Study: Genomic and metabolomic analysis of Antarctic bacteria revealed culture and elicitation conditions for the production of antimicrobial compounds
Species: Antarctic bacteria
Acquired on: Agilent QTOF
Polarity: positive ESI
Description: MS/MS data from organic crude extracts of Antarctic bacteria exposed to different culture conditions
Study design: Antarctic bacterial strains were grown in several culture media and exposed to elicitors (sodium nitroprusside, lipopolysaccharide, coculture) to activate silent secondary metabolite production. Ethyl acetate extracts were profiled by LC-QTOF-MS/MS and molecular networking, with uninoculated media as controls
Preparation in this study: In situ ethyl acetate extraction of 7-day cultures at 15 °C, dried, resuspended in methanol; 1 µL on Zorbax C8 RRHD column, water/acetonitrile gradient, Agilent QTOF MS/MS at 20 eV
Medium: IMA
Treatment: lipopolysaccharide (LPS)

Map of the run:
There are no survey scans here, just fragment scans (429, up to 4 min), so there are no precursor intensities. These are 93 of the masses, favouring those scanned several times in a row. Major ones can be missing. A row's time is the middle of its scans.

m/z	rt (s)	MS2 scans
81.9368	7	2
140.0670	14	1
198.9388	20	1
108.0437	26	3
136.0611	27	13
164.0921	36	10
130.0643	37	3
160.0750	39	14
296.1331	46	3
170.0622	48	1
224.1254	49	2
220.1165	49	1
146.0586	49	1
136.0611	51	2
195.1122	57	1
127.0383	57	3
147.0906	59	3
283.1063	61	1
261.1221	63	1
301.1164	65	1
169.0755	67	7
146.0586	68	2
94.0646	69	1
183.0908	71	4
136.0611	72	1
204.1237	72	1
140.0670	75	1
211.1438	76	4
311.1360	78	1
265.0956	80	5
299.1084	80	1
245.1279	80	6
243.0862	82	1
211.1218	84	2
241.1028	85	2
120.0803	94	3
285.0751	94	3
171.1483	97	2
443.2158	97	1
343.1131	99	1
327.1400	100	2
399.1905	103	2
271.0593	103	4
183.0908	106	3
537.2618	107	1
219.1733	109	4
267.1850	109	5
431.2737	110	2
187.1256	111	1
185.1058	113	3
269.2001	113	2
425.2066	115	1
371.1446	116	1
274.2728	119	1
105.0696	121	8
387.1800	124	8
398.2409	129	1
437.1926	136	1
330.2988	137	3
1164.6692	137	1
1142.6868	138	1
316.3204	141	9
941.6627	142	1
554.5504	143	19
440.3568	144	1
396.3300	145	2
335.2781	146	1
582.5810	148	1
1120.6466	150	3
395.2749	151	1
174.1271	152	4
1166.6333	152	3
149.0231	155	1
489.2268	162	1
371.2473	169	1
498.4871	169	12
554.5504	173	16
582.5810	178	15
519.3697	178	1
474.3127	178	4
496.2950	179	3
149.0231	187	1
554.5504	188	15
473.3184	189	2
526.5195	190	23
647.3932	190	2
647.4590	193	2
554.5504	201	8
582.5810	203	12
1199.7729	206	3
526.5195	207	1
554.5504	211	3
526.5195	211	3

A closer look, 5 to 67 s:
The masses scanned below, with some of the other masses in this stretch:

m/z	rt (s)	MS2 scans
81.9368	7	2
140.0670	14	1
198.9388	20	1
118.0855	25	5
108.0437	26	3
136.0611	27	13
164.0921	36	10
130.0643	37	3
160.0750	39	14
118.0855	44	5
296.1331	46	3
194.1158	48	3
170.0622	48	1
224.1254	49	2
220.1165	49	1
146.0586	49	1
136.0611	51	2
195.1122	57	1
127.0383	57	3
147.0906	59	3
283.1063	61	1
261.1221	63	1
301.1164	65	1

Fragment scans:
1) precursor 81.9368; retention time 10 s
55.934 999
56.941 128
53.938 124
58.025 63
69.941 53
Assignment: Likely inorganic or metal-containing ion. Confidence 0.80.

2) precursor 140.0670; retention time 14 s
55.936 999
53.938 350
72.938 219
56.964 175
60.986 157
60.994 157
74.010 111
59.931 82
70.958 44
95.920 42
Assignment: Ion formula C5H11NNaO2+; adduct and structure open. This ion alone may not settle the call. Some main peaks are unassigned, so the spectrum may be mixed.

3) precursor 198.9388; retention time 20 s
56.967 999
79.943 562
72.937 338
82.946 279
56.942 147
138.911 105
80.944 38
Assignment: Likely inorganic or metal-containing ion. A better scan would help confirm this. Confidence 0.78.

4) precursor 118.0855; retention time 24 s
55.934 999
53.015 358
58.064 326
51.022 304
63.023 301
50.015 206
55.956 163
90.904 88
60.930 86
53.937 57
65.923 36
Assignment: Ion formula C5H12NO2+; adduct and structure open. Some main peaks are unassigned, so the spectrum may be mixed.

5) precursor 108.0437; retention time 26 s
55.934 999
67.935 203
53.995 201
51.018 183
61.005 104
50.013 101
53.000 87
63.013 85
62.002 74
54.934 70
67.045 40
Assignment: Ion formula C6H6NO+; adduct and structure open. A better scan would help confirm this. Some main peaks are unassigned, so the spectrum may be mixed.

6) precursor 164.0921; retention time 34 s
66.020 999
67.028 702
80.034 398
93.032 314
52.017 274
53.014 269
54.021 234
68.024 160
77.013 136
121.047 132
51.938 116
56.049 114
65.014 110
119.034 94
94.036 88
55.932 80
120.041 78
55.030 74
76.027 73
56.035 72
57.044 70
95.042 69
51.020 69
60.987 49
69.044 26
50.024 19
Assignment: [M+H]+ of C7H9N5, probably 6-dimethylaminopurine, CN(C)c1ncnc2nc[nH]c12. Confidence 0.84.
Chance of each structure for C7H9N5 [M+H]+:
- 6-dimethylaminopurine, CN(C)c1ncnc2nc[nH]c12, p=0.84
- something else, p=0.16
Peaks:
- 119.034 = C5H3N4+
- 77.013 = C4HN2+
- 67.028 = C3H3N2+
- 65.014 = C3HN2+
- 57.044 = C2H5N2+
- 56.049 = C3H6N+
- 55.030 = C2H3N2+
- 53.014 = C2HN2+
- 52.017 = C3H2N+

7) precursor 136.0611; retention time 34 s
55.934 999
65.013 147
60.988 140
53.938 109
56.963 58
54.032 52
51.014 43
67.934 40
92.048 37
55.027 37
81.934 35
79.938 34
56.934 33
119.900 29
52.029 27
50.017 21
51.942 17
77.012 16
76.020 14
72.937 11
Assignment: Ion formula probably C5H6N5+. Some main peaks are unassigned, so the spectrum may be mixed.

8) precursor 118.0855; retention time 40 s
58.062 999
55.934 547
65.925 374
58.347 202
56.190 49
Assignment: Ion formula probably C5H12NO2+. Some main peaks are unassigned, so the spectrum may be mixed.

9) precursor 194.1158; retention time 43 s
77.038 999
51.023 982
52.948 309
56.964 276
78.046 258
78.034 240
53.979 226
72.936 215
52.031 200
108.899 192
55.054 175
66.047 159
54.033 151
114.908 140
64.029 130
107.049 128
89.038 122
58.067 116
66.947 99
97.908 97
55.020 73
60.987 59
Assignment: C11H16NO2+; most likely C11H15NO2 as [M+H]+. No structure assigned. Confidence 0.82.
Peaks:
- 107.049 = C7H7O+
- 89.038 = C7H5+
- 78.034 = C5H4N+
- 77.038 = C6H5+
- 55.054 = C4H7+
- 54.033 = C3H4N+
- 51.023 = C4H3+

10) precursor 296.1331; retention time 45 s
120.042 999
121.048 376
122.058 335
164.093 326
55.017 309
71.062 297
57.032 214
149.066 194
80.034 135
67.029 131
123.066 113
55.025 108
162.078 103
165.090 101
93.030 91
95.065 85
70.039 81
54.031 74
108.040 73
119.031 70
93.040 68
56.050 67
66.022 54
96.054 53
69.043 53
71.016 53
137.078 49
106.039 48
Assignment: [M+H]+ of C12H17N5O4, probably N6,N6-Dimethyladenosine, CN(C)c1ncnc2c1ncn2C1OC(CO)C(O)C1O. Confidence 0.75.
Chance of each structure for C12H17N5O4 [M+H]+:
- N6,N6-Dimethyladenosine, CN(C)c1ncnc2c1ncn2C1OC(CO)C(O)C1O, p=0.75
- something else, p=0.25
Peaks:
- 164.093 = C7H10N5+ from *n1cnc2c(N(C)C)ncnc21
- 162.078 = C7H8N5+ from *n1cnc2c(N(C)C)ncnc21
- 106.039 = C5H4N3+
- 96.054 = C4H6N3+
- 80.034 = CH6NO3+
- 69.043 = C3H5N2+
- 67.029 = C3H3N2+
- 56.050 = C3H6N+
- 55.017 = C3H3O+

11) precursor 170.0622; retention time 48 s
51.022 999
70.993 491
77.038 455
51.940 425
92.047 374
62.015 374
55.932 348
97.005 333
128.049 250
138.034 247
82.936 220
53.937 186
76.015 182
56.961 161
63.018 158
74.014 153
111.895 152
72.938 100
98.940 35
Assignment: Ion formula C8H12NOS+; adduct and structure open. A better scan would help confirm this. Some main peaks are unassigned, so the spectrum may be mixed.

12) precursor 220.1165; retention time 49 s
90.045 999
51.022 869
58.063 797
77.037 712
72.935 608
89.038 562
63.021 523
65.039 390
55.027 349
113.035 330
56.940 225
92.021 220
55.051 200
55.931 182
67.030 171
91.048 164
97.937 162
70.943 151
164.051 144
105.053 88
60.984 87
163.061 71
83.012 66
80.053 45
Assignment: Mass differences fit C6H10O5 to 58.063. By mass alone: 105.053 C4H9O3+, 67.030 C3H3N2+, 65.039 C5H5+, 58.063 C3H8N+, 55.027 C2H3N2+. Ranked ion formulas (unconfirmed): C9H18NO5+, score 0.39.

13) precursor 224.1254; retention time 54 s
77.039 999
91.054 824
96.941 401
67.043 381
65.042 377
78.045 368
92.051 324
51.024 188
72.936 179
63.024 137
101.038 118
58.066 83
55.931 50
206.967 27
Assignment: Ion formula C12H18NO3+; adduct and structure open. Confidence 1.00.
Peaks:
- 101.038 = C8H5+
- 92.051 = C6H6N+
- 91.054 = C7H7+
- 77.039 = C6H5+
- 63.024 = C5H3+
- 58.066 = C3H8N+
- 51.024 = C4H3+

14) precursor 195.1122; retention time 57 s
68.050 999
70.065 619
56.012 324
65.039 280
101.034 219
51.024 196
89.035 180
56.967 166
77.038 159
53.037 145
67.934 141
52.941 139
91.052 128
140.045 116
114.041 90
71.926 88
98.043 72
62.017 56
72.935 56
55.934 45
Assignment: Ion formula probably C10H15N2O2+. Confidence 0.61.
Peaks:
- 101.034 = C3H5N2O2+
- 89.035 = C2H5N2O2+
- 77.038 = C6H5+
- 70.065 = C4H8N+
- 68.050 = C4H6N+
- 65.039 = C5H5+
- 56.012 = C2H2NO+
- 53.037 = C4H5+
- 51.024 = C4H3+

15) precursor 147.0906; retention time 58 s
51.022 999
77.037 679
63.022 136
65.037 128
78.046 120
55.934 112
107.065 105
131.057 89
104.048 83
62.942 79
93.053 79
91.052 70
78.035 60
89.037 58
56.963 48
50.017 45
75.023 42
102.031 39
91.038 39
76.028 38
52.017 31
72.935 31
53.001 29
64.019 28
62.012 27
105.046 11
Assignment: [M+H]+ of C9H10N2, probably Dimethylbenzimidazole, Cc1cc2nc[nH]c2cc1C. Confidence 0.71.
Chance of each structure for C9H10N2 [M+H]+:
- Dimethylbenzimidazole, Cc1cc2nc[nH]c2cc1C, p=0.71
- something else, p=0.29
Peaks:
- 104.048 = C7H6N+
- 91.052 = C7H7+
- 89.037 = C7H5+
- 78.035 = C5H4N+
- 77.037 = C6H5+ phenyl
- 65.037 = C5H5+
- 63.022 = C5H3+
- 51.022 = C4H3+

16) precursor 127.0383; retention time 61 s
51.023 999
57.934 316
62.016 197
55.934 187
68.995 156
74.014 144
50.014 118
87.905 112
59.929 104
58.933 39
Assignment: Ion formula C6H7O3+; adduct and structure open. A better scan would help confirm this. Confidence 0.98.
Peaks:
- 51.023 = C4H3+

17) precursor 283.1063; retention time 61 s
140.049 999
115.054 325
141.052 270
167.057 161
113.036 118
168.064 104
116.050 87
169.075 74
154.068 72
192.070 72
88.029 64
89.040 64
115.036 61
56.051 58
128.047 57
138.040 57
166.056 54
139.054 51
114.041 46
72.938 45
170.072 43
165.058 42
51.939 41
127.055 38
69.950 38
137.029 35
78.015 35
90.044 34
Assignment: C16H15N2O3+; most likely C16H14N2O3 as [M+H]+. No structure assigned. Confidence 0.93.
Chance of each structure for C16H14N2O3 [M+H]+:
- COC(=O)CCC(=O)c1nccc2c1[nH]c1ccccc12 (in silico), p=0.06
- O=C(O)CCCC(=O)c1nccc2c1[nH]c1ccccc12 (in silico), p=0.04
- something else, p=0.90
Peaks:
- 169.075 = C11H9N2+
- 168.064 = C8H10NO3+
- 140.049 = C10H6N+
- 139.054 = C11H7+
- 116.050 = C8H6N+
- 115.054 = C9H7+
- 113.036 = C4H5N2O2+
- 56.051 = C3H6N+

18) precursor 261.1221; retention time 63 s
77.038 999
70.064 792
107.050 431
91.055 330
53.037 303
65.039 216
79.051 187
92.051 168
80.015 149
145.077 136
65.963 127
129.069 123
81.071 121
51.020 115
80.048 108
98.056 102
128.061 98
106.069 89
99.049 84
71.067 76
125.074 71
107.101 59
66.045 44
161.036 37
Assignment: Likely cyclo(tyrosyl-prolyl), O=C1NC(Cc2ccc(O)cc2)C(=O)N2CCCC12 or a close isomer (C14H16N2O3, [M+H]+). Confidence 0.88.
Peaks:
- 145.077 = C9H9N2+
- 129.069 = C10H9+
- 107.050 = C7H7O+
- 92.051 = C6H6N+
- 91.055 = C7H7+
- 81.071 = C6H9+
- 80.048 = C5H6N+
- 77.038 = C6H5+
- 70.064 = C4H8N+
- 65.039 = C5H5+
- 53.037 = C4H5+

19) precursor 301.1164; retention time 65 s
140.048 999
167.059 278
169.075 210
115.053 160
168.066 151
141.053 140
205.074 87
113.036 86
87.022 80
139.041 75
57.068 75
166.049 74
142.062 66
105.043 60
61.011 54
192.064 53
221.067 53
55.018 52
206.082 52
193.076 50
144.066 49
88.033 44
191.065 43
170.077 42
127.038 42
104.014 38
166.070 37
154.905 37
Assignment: C16H17N2O4+; most likely C16H16N2O4 as [M+H]+. No structure assigned. Confidence 0.95.
Chance of each structure for C16H16N2O4 [M+H]+:
- 3,4,5-trihydroxy-1-(9H-pyrido[3,4-b]indol-1-yl)pentan-1-one, O=C(CC(O)C(O)CO)c1nccc2c1[nH]c1ccccc12, p=0.47
- O=C(c1nccc2c1[nH]c1ccccc12)C(O)CC(O)CO (in silico), p=0.03
- something else, p=0.50
Peaks:
- 206.082 = C11H12NO3+
- 205.074 = C14H9N2+
- 193.076 = C13H9N2+
- 192.064 = C10H10NO3+
- 169.075 = C11H9N2+
- 168.066 = C8H10NO3+
- 167.059 = C11H7N2+
- 166.049 = C8H8NO3+
- 144.066 = C6H10NO3+
- 140.048 = C10H6N+
- 127.038 = C6H7O3+
- 115.053 = C9H7+
- 113.036 = C4H5N2O2+
- 105.043 = C6H5N2+
- 57.068 = C4H9+
- 55.018 = C3H3O+

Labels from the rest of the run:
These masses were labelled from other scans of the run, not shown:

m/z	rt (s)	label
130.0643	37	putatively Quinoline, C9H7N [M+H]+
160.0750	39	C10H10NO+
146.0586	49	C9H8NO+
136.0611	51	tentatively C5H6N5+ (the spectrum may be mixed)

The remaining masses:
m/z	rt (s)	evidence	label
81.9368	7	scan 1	probably an inorganic or metal-containing ion
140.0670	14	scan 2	probably C5H11NNaO2+ (the spectrum may be mixed)
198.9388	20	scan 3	probably an inorganic or metal-containing ion
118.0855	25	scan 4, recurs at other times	probably C5H12NO2+ (the spectrum may be mixed) (perhaps background, or a peak's tail)
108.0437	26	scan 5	probably C6H6NO+ (the spectrum may be mixed)
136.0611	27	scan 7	tentatively C5H6N5+ (the spectrum may be mixed)
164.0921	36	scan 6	likely 6-dimethylaminopurine, C7H9N5 [M+H]+
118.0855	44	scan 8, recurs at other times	tentatively C5H12NO2+ (the spectrum may be mixed) (perhaps background, or a peak's tail)
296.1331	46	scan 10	likely N6,N6-Dimethyladenosine, C12H17N5O4 [M+H]+
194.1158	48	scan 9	probably C11H15NO2 [M+H]+
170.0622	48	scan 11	probably C8H12NOS+ (the spectrum may be mixed)
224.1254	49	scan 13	C12H18NO3+
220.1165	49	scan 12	unknown
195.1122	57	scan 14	tentatively C10H15N2O2+
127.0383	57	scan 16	probably C6H7O3+
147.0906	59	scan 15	likely Dimethylbenzimidazole, C9H10N2 [M+H]+
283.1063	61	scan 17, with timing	probably [M+H-H2O]+ of the molecule that gives 301.1164 (C16H16N2O4)
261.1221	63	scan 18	likely cyclo(tyrosyl-prolyl) or an isomer, C14H16N2O3 [M+H]+
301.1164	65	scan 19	probably C16H16N2O4 [M+H]+

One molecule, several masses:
- At 65 s, 2 masses probably come from one molecule, C16H16N2O4: 301.1164 [M+H]+ and 283.1063 [M+H-H2O]+.